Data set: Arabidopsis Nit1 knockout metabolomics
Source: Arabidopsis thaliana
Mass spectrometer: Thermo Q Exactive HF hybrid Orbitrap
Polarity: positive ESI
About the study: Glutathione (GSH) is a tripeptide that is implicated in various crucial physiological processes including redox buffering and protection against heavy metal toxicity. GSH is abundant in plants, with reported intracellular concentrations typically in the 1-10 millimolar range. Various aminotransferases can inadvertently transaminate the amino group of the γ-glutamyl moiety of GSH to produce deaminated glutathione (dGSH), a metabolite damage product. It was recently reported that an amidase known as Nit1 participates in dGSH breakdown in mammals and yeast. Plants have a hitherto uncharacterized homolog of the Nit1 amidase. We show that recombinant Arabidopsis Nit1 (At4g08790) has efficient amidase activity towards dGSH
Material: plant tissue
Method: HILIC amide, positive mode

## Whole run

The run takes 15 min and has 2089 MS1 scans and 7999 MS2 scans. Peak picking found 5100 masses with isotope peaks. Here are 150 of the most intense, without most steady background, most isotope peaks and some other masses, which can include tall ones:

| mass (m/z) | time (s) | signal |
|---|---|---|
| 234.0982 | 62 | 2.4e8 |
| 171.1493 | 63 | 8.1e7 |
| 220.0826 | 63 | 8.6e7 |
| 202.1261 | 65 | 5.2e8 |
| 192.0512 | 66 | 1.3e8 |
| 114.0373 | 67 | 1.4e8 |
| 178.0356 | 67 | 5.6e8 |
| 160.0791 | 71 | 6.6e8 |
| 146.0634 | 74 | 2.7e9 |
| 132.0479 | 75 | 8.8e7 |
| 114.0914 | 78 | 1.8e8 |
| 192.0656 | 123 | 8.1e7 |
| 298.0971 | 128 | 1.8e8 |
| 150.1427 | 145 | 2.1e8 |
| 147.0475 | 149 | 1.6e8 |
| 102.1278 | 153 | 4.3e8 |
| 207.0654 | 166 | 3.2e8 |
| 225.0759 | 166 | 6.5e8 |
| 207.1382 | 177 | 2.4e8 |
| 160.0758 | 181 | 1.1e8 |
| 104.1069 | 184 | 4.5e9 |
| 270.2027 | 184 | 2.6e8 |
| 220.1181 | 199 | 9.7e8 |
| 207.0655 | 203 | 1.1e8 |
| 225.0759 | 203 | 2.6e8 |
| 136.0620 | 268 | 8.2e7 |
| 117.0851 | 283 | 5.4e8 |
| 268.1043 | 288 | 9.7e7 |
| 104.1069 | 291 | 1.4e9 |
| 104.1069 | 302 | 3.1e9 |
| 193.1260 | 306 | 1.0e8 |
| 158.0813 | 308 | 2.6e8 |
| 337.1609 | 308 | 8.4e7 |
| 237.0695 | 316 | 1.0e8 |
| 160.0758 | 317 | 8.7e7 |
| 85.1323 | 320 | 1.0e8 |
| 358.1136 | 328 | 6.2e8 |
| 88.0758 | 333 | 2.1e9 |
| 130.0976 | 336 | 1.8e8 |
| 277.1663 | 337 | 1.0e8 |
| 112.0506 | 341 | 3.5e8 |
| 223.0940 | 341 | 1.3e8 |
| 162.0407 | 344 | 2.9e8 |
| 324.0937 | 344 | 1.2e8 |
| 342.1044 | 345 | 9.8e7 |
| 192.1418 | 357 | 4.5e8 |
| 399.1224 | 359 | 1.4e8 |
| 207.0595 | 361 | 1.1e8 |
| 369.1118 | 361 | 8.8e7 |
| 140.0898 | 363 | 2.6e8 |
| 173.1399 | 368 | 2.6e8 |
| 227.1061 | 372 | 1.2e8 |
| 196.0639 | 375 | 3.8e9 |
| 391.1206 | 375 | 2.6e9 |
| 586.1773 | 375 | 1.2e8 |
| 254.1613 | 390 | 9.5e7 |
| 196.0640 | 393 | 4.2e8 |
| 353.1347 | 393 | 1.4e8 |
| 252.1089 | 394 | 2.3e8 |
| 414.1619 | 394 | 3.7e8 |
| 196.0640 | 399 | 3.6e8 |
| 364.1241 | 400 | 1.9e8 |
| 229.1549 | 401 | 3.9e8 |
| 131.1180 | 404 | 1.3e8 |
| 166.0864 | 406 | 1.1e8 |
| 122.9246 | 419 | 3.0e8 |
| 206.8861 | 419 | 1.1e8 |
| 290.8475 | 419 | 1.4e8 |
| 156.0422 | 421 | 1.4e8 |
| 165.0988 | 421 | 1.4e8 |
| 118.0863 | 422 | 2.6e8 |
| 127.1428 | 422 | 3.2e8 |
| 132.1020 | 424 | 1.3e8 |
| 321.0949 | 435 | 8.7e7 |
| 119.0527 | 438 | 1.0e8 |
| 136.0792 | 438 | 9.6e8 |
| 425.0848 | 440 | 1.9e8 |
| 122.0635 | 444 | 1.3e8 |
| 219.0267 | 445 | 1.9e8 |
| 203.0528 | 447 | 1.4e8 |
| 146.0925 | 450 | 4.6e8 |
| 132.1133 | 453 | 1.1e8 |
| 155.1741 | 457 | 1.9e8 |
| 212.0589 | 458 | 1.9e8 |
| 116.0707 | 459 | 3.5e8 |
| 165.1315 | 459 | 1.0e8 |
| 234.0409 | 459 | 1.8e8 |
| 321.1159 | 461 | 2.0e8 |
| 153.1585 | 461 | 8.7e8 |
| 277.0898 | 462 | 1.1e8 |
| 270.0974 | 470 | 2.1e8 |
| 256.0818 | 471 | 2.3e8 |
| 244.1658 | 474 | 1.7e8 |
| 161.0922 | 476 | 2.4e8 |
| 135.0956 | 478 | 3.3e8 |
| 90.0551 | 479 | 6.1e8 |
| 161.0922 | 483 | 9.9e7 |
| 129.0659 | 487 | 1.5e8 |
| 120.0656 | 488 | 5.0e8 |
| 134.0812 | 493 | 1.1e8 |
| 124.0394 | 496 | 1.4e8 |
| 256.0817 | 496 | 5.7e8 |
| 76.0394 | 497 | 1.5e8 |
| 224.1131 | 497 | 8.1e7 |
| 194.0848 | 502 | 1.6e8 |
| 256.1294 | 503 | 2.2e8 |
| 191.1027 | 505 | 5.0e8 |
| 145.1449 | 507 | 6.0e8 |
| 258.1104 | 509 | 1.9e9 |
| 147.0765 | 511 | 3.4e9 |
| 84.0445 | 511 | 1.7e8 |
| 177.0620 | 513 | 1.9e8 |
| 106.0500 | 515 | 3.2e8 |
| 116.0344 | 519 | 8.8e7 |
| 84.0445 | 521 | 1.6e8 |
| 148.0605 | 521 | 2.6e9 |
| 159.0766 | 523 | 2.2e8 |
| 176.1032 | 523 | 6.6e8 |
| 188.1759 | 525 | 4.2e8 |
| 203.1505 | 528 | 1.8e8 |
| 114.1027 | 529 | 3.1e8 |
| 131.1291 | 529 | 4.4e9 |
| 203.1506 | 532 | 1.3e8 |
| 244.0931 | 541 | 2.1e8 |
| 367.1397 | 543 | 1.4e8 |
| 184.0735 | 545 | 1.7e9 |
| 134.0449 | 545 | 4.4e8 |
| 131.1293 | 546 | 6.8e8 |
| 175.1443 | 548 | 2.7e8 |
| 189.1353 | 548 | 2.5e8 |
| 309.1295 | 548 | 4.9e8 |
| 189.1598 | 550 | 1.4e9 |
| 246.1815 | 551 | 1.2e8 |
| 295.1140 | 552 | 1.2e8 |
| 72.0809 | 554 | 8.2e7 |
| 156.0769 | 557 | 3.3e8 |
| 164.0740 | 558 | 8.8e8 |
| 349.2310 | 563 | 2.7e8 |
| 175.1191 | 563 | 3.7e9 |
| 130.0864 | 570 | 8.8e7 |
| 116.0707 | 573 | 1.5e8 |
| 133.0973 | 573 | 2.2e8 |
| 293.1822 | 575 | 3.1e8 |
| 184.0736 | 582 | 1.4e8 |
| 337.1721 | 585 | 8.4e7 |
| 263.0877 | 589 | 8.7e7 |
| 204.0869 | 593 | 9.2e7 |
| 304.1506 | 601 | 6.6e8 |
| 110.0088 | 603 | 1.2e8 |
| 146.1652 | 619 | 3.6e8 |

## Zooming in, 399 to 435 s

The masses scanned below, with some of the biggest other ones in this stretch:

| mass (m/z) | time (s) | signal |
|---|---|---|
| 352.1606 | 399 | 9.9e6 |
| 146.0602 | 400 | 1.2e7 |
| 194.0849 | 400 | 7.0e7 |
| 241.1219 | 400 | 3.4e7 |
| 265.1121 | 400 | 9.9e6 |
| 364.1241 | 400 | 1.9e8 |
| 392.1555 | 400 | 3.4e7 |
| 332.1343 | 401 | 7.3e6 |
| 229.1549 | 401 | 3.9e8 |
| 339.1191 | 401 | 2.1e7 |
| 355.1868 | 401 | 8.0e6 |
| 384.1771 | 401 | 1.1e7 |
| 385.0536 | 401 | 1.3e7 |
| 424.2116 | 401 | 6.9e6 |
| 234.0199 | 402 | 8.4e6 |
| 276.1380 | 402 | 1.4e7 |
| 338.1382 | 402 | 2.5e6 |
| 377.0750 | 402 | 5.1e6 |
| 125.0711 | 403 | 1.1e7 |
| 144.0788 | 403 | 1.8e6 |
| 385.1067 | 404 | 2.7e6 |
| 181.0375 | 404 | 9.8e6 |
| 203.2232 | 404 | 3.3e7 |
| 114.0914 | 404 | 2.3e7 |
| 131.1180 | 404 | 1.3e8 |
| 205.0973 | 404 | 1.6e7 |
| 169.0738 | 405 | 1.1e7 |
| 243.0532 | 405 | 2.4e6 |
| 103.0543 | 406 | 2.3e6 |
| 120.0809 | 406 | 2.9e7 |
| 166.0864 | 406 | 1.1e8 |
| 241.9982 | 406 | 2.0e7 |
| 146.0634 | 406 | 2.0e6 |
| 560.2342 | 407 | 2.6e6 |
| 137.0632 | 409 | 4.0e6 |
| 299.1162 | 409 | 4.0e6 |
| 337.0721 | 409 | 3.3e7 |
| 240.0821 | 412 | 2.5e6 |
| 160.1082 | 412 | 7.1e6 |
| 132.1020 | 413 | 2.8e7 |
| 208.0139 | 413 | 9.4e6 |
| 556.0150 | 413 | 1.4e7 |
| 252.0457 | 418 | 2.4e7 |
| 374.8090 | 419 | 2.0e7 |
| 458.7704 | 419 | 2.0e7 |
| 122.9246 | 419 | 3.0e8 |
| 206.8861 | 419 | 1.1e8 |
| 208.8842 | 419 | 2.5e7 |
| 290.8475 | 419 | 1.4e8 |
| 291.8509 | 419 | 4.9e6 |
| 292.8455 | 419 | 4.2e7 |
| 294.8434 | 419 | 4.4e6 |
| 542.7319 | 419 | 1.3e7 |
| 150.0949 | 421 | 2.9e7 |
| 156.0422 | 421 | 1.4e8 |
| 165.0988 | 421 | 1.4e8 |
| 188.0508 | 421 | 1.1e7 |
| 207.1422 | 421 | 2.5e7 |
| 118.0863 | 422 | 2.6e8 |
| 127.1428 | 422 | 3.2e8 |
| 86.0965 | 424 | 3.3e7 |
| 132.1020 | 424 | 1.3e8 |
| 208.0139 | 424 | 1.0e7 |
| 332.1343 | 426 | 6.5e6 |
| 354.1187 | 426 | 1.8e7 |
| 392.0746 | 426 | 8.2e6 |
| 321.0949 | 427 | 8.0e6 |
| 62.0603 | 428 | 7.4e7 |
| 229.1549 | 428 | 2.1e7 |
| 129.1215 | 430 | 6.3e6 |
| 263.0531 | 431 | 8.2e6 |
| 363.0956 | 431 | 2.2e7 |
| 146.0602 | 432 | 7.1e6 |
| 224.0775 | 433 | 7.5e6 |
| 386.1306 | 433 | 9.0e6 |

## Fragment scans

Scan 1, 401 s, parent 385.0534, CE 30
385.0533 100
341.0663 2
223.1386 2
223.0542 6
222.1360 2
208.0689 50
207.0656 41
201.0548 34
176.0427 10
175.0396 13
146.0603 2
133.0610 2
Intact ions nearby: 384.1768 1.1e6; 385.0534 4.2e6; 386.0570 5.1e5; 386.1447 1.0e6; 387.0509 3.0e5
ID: C14H18KO10+; most likely C14H18O10 as [M+K]+. No structure assigned. Another ion of the same compound would help confirm this. Confidence 0.91.
Assigned peaks: m/z 385.0533 precursor | m/z 207.0656 C11H11O4+ | m/z 201.0548 C12H9O3+ | m/z 175.0396 C10H7O3+

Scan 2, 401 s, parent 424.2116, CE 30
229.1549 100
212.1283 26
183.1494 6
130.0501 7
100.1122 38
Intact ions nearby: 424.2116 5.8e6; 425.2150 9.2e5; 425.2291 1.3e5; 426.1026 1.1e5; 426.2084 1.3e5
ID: Tentative formulas, best first: C17H34N3O7S+ 0.27. By mass alone: 130.0501 C5H8NO3+, 100.1122 C6H14N+.

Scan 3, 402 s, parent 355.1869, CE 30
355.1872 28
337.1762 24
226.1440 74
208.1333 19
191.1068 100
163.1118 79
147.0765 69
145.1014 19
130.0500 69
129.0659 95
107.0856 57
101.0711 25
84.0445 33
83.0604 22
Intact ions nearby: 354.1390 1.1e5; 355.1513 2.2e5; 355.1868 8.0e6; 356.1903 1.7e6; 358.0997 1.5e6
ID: C17H27N2O6+; most likely C17H26N2O6 as [M+H]+. No structure assigned. Confidence 0.78.
Assigned peaks: m/z 355.1872 precursor | m/z 337.1762 C17H25N2O5+ (loss of H2O) | m/z 226.1440 C12H20NO3+ | m/z 208.1333 C12H18NO2+ | m/z 191.1068 C12H15O2+ | m/z 163.1118 C11H15O+ | m/z 147.0765 C5H11N2O3+ | m/z 145.1014 C11H13+ | m/z 130.0500 C5H8NO3+ | m/z 129.0659 C5H9N2O2+ | m/z 107.0856 C8H11+ | m/z 101.0711 C4H9N2O+ | m/z 84.0445 C4H6NO+ | m/z 83.0604 C4H7N2+

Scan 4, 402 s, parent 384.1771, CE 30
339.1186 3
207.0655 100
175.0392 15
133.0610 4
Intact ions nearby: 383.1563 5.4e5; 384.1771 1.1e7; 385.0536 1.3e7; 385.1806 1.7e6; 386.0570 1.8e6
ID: Ion formula probably C17H26N3O7+. Confidence 0.83.
Assigned peaks: m/z 207.0655 C11H11O4+ | m/z 175.0392 C10H7O3+ | m/z 133.0610 C4H9N2O3+

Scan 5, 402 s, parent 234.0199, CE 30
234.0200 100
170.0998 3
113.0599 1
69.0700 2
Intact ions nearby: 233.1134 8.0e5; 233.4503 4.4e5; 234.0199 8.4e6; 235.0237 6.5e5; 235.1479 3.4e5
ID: Ion formula C6H13KNO4S+; adduct and structure open. Another ion of the same compound would help confirm this.

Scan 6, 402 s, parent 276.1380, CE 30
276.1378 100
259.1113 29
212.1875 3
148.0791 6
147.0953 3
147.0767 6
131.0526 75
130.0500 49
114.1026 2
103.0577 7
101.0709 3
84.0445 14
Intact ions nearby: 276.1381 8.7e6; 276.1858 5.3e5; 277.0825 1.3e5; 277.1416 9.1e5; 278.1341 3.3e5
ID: Ion formula probably C11H22N3O3S+. Confidence 0.68.
Assigned peaks: m/z 276.1378 precursor | m/z 259.1113 C11H19N2O3S+ (loss of NH3) | m/z 148.0791 C6H14NOS+ | m/z 147.0953 C6H15N2S+ | m/z 147.0767 C5H11N2O3+ | m/z 131.0526 C6H11OS+ | m/z 130.0500 C5H8NO3+ | m/z 103.0577 C5H11S+ | m/z 84.0445 C4H6NO+

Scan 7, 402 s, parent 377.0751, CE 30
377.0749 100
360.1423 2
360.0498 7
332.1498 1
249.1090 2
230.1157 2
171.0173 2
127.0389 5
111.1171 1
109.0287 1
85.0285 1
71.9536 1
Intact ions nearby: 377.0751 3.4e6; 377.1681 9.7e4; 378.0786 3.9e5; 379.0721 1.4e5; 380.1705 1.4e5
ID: Ion formula C15H18KN2O7+; adduct and structure open. Another ion of the same compound would help confirm this.

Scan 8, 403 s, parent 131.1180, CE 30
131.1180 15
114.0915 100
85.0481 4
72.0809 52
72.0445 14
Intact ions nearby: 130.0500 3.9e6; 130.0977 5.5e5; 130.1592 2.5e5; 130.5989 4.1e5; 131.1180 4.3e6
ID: Best structure, with high confidence: N-acetylputrescine, CC(=O)NCCCCN (C6H14N2O, [M+H]+). Confidence 1.00. Likely class: Carboximidic acids and derivatives.
Assigned peaks: m/z 131.1180 precursor | m/z 114.0915 C6H12NO+ (loss of NH3) | m/z 72.0809 C4H10N+ (loss of C2H5NO) | m/z 72.0445 C3H6NO+ (loss of C3H9N)
Chance of each structure for C6H14N2O [M+H]+: 1.00 N-acetylputrescine, CC(=O)NCCCCN | 0.00 none of these

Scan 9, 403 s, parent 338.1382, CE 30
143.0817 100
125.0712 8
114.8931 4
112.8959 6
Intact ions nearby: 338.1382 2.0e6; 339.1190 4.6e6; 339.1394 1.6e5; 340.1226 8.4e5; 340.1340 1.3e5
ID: Tentative formulas, best first: C12H24N3O6S+ 0.83. Top candidate: [M+H]+ of C12H23N3O6S. If C12H24N3O6S+: assigned product ions: 143.0817 C6H11N2O2+, 125.0712 C6H9N2O+.

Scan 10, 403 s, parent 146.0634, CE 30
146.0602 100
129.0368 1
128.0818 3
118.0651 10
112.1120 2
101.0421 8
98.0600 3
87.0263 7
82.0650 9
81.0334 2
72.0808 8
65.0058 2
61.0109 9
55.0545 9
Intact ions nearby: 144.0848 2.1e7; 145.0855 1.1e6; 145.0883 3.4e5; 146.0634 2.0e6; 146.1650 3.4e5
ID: Losses from the precursor: NH3 to 129.0368, CH3NO to 101.0421, CH4S to 98.0600. By mass alone: 98.0600 C5H8NO+, 82.0650 C5H8N+, 72.0808 C4H10N+, 55.0545 C4H7+.

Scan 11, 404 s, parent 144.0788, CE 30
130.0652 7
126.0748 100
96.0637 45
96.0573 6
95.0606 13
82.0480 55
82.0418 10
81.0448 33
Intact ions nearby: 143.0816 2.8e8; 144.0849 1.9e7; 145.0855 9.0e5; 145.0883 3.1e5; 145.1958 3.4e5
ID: By mass alone: 130.0652 C9H8N+, 95.0606 C5H7N2+. The spectrum may be mixed.

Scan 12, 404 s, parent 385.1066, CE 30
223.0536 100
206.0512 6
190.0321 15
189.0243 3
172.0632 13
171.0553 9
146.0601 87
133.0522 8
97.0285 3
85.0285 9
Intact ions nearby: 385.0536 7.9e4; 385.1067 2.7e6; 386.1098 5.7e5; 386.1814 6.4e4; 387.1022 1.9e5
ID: [M+H]+ of C16H20N2O7S; a weak lead is OCC1OC(SC(Cc2c[nH]c3cccc(O)c23)=NO)C(O)C(O)C1O or something close to it. Confidence 0.52.
Assigned peaks: m/z 223.0536 C10H11N2O2S+ | m/z 190.0321 C10H8NOS+ | m/z 172.0632 C10H8N2O+• | m/z 171.0553 C10H7N2O+ | m/z 146.0601 C9H8NO+ | m/z 85.0285 C4H5O2+
Chance of each structure for C16H20N2O7S [M+H]+: 0.41 OCC1OC(SC(Cc2c[nH]c3cccc(O)c23)=NO)C(O)C(O)C1O | 0.06 OCC1OC(SC(Cc2c[nH]c3ccc(O)cc23)=NO)C(O)C(O)C1O (in silico) | 0.53 none of these

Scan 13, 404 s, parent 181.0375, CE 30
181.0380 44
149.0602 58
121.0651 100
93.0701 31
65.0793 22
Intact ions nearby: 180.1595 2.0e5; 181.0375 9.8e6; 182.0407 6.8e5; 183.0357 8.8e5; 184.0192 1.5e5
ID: Ion formula C6H10KN2O2+; adduct and structure open. Another ion of the same compound would help confirm this. Some main peaks are unassigned, so the spectrum may be mixed.

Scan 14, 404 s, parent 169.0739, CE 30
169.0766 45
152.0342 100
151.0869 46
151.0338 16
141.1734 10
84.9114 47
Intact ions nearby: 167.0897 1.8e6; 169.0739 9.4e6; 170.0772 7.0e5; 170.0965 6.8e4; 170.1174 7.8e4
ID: Elutes with scan 8, and the two masses fit one molecule, C6H14N2O, as [M+H]+ there and [M+K]+ here. The ion is then C6H14KN2O+.

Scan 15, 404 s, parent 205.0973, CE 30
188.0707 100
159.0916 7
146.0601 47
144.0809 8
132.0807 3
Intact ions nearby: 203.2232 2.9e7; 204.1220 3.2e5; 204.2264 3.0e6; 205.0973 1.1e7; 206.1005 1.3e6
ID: Level 2: Tryptophan | C11H12N2O2 | [M+H]+ | NC(Cc1c[nH]c2ccccc12)C(=O)O Could also be O=C(O)CNCc1c[nH]c2ccccc12.
Assigned peaks: m/z 188.0707 C11H10NO2+ (loss of NH3) | m/z 159.0916 C10H11N2+ (loss of CH2O2) | m/z 146.0601 C9H8NO+ (loss of C2H5NO) | m/z 144.0809 C10H10N+ (loss of CH3NO2) | m/z 132.0807 C9H10N+ (loss of C2H3NO2)

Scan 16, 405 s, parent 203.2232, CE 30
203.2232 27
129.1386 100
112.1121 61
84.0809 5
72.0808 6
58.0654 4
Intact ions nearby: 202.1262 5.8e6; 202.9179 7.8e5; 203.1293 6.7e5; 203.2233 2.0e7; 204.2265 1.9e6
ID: C10H27N4+; most likely C10H26N4 as [M+H]+. No structure assigned. Confidence 1.00.
Assigned peaks: m/z 203.2232 precursor | m/z 129.1386 C7H17N2+ (loss of C3H10N2) | m/z 84.0809 C5H10N+ | m/z 72.0808 C4H10N+ | m/z 58.0654 C3H8N+

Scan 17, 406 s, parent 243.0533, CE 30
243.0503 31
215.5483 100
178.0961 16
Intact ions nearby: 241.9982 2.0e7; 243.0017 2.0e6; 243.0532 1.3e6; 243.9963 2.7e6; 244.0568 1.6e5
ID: Appears at about the same time as scan 15, and the two masses fit one molecule, C11H12N2O2, as [M+H]+ there and [M+K]+ here. So this ion is probably C11H12KN2O2+.

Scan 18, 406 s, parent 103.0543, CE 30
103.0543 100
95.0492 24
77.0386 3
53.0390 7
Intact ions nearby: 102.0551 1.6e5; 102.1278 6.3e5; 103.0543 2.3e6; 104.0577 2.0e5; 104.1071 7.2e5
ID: Ion formula C8H7+; adduct and structure open. Possibly formed in the source.

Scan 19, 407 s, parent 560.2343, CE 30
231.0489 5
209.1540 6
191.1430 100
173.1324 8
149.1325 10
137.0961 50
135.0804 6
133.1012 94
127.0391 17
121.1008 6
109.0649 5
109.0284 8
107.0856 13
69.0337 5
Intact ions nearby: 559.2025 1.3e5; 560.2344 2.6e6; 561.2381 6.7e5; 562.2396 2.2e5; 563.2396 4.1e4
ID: C25H38NO13+; most likely C25H34O13 as [M+NH4]+. No structure assigned. Confidence 0.99.
Assigned peaks: m/z 209.1540 C13H21O2+ | m/z 191.1430 C13H19O+ | m/z 173.1324 C13H17+ | m/z 149.1325 C11H17+ | m/z 137.0961 C9H13O+ | m/z 135.0804 C9H11O+ | m/z 133.1012 C10H13+ | m/z 127.0391 C6H7O3+ | m/z 121.1008 C9H13+ | m/z 109.0649 C7H9O+ | m/z 109.0284 C6H5O2+ | m/z 107.0856 C8H11+ | m/z 69.0337 C4H5O+
Chance of each structure for C25H34O13 [M+NH4]+: 0.11 CC1=CC(=O)CC(C)(C)C1C=CC(C)OC1OC(COC(=O)CC(=O)O)C(O)C(OC(=O)CC(=O)O)C1O (in silico) | 0.89 none of these

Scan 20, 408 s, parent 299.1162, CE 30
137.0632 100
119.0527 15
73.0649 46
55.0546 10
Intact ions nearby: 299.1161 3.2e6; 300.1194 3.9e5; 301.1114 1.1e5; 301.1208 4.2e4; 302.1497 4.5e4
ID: C11H23O7S+; most likely C11H22O7S as [M+H]+. No structure assigned. Confidence 0.97.
Assigned peaks: m/z 137.0632 C5H13O2S+ | m/z 119.0527 C5H11OS+ | m/z 73.0649 C4H9O+ | m/z 55.0546 C4H7+

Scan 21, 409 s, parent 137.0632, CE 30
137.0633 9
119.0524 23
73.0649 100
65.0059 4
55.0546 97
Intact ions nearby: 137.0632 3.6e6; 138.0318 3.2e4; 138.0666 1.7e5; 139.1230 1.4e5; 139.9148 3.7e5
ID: Elutes with scan 20, whose fragments include this mass, so it may be a piece formed before the scan. From this scan alone: C5H13O2S+; most likely C5H12O2S as [M+H]+. No structure assigned. Confidence 0.99.
Assigned peaks: m/z 137.0633 precursor | m/z 119.0524 C5H11OS+ (loss of H2O) | m/z 73.0649 C4H9O+ (loss of CH4OS) | m/z 55.0546 C4H7+

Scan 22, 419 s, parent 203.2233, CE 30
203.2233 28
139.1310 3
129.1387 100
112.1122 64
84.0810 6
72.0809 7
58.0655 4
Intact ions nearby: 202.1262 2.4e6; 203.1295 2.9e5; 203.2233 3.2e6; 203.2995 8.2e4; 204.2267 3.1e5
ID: C10H27N4+; most likely C10H26N4 as [M+H]+. No structure assigned. Confidence 0.99. Likely class: Organonitrogen compounds.
Assigned peaks: m/z 203.2233 precursor | m/z 129.1387 C7H17N2+ (loss of C3H10N2) | m/z 84.0810 C5H10N+ | m/z 72.0809 C4H10N+ | m/z 58.0655 C3H8N+

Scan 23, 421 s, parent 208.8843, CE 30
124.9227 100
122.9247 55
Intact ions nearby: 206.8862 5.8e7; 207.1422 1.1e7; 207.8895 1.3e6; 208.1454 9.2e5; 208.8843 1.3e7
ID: Likely inorganic or metal-containing ion. A better scan would help confirm this. Confidence 0.78.

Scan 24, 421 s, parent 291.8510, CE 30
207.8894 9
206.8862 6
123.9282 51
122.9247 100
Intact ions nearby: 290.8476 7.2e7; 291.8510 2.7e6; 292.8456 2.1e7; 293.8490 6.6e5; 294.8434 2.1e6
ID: Likely inorganic or metal-containing ion. Confidence 0.80.

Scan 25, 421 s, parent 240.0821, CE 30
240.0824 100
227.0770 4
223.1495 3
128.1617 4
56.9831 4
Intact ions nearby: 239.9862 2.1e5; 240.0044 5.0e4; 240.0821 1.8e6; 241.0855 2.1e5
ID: Ion formula C10H19KNOS+; adduct and structure open. Another ion of the same compound would help confirm this.

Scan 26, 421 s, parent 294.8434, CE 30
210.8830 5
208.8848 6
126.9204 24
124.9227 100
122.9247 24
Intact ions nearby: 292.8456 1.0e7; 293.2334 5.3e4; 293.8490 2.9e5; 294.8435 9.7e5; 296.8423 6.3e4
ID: Likely inorganic or metal-containing ion. Confidence 0.80.

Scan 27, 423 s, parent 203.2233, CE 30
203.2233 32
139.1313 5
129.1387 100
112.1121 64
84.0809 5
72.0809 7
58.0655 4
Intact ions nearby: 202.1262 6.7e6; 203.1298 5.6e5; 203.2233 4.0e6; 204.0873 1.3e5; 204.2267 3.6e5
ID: C10H27N4+; most likely C10H26N4 as [M+H]+. No structure assigned. Confidence 0.99. Likely class: Organonitrogen compounds.
Assigned peaks: m/z 203.2233 precursor | m/z 129.1387 C7H17N2+ (loss of C3H10N2) | m/z 84.0809 C5H10N+ | m/z 72.0809 C4H10N+ | m/z 58.0655 C3H8N+

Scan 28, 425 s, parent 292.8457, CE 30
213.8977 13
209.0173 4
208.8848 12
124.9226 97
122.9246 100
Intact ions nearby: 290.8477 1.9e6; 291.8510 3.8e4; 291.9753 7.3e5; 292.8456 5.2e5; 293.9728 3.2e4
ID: Likely inorganic or metal-containing ion. Confidence 0.80.

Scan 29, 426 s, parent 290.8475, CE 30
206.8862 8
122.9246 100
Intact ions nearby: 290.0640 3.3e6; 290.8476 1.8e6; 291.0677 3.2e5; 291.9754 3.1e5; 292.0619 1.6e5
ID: Likely inorganic or metal-containing ion. A better scan would help confirm this. Confidence 0.78.

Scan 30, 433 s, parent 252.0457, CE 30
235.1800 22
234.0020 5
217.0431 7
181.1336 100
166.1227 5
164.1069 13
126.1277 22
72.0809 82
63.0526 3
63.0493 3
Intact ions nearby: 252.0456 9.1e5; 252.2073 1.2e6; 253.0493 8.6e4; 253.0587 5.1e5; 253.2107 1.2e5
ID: Unknown. The spectrum may be mixed.

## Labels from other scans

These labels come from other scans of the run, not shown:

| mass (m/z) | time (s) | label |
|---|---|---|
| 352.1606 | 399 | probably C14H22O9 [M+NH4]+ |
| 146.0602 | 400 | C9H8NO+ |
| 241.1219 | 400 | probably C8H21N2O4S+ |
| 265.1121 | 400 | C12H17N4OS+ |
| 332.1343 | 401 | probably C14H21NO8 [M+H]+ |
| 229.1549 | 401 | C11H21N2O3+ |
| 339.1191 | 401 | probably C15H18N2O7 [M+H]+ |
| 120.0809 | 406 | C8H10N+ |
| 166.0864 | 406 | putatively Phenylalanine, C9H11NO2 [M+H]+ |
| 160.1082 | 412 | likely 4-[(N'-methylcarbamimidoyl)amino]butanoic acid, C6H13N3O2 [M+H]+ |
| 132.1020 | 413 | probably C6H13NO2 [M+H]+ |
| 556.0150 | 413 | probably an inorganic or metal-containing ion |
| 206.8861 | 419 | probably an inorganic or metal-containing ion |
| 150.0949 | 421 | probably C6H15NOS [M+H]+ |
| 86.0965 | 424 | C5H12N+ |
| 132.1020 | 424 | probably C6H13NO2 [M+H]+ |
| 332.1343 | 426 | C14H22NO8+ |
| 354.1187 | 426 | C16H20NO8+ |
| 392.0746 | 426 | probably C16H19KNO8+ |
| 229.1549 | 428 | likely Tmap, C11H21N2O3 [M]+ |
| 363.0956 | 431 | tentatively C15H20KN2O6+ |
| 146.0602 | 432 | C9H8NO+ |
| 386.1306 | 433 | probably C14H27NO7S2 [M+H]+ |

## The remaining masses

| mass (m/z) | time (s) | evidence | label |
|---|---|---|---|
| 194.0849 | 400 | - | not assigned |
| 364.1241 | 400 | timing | probably [M+NH4]+ of the molecule that gives 385.0536 (C14H18O10) |
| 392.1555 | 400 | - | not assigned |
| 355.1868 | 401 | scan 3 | probably C17H26N2O6 [M+H]+ |
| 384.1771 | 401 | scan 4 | tentatively C17H26N3O7+ |
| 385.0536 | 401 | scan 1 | probably C14H18O10 [M+K]+ |
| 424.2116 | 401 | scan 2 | not assigned |
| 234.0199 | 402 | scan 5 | probably C6H13KNO4S+ |
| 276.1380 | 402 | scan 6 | tentatively C11H22N3O3S+ |
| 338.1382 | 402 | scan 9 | not assigned |
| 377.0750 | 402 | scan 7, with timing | probably [M+K]+ of the molecule that gives 339.1191 (C15H18N2O7) |
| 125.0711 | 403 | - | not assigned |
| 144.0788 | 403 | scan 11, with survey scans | probably an isotope peak of 143.0816 |
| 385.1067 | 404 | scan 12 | tentatively OCC1OC(SC(Cc2c[nH]c3cccc(O)c23)=NO)C(O)C(O)C1O or an isomer, C16H20N2O7S [M+H]+ |
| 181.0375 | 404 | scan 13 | probably C6H10KN2O2+ (the spectrum may be mixed) |
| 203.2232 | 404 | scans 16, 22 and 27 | probably C10H26N4 [M+H]+ |
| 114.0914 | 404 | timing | probably [M+H-NH3]+ of the molecule that gives 131.1180 (N-acetylputrescine) |
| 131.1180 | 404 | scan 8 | N-acetylputrescine, C6H14N2O [M+H]+ |
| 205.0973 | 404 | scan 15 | putatively Tryptophan or an isomer, C11H12N2O2 [M+H]+ |
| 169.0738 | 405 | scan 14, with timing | probably [M+K]+ of the molecule that gives 131.1180 (N-acetylputrescine) |
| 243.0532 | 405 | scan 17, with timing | probably [M+K]+ of the molecule that gives 205.0973 (putatively Tryptophan or an isomer) |
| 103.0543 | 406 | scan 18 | probably C8H7+ |
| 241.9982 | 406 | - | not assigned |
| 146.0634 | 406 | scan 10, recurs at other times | not assigned (perhaps background, or a peak's tail) |
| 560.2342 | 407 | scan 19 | probably C25H34O13 [M+NH4]+ |
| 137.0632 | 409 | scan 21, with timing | C5H13O2S+, probably an in-source fragment of the molecule that gives 299.1162 (C11H22O7S) |
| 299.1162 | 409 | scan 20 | probably C11H22O7S [M+H]+ |
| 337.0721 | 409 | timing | probably [M+K]+ of the molecule that gives 299.1162 (C11H22O7S) |
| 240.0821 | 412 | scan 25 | probably C10H19KNOS+ |
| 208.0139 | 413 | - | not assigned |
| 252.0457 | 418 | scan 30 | not assigned |
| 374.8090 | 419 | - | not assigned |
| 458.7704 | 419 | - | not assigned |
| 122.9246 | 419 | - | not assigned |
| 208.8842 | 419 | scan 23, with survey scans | probably an isotope peak of 206.8861 |
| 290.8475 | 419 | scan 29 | probably an inorganic or metal-containing ion |
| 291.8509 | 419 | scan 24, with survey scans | probably an isotope peak of 290.8475 |
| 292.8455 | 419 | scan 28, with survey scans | probably an isotope peak of 290.8475 |
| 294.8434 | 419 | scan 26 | probably an inorganic or metal-containing ion |
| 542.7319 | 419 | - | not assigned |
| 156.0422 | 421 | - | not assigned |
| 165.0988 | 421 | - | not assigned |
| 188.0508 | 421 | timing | probably [M+K]+ of the molecule that gives 150.0949 (C6H15NOS) |
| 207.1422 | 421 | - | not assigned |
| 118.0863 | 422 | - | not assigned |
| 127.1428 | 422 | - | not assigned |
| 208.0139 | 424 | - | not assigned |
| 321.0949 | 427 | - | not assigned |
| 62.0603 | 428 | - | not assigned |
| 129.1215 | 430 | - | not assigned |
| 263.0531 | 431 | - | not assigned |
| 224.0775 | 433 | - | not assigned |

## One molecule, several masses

- At 401 s, 2 masses probably come from one molecule, C14H18O10: 385.0536 [M+K]+ and 364.1241 [M+NH4]+.
- At 401 s, 2 masses probably come from one molecule, C15H18N2O7: 339.1191 [M+H]+ and 377.0750 [M+K]+.
- At 404 s, 3 masses probably come from one molecule, N-acetylputrescine (C6H14N2O): 131.1180 [M+H]+, 169.0738 [M+K]+ and 114.0914 [M+H-NH3]+.
- At 404 s, 2 masses probably come from one molecule, putatively Tryptophan or an isomer (C11H12N2O2): 205.0973 [M+H]+ and 243.0532 [M+K]+.
- At 409 s, 3 masses probably come from one molecule, C11H22O7S: 299.1162 [M+H]+, 337.0721 [M+K]+ and 137.0632 fragment.
- At 421 s, 2 masses probably come from one molecule, C6H15NOS: 150.0949 [M+H]+ and 188.0508 [M+K]+.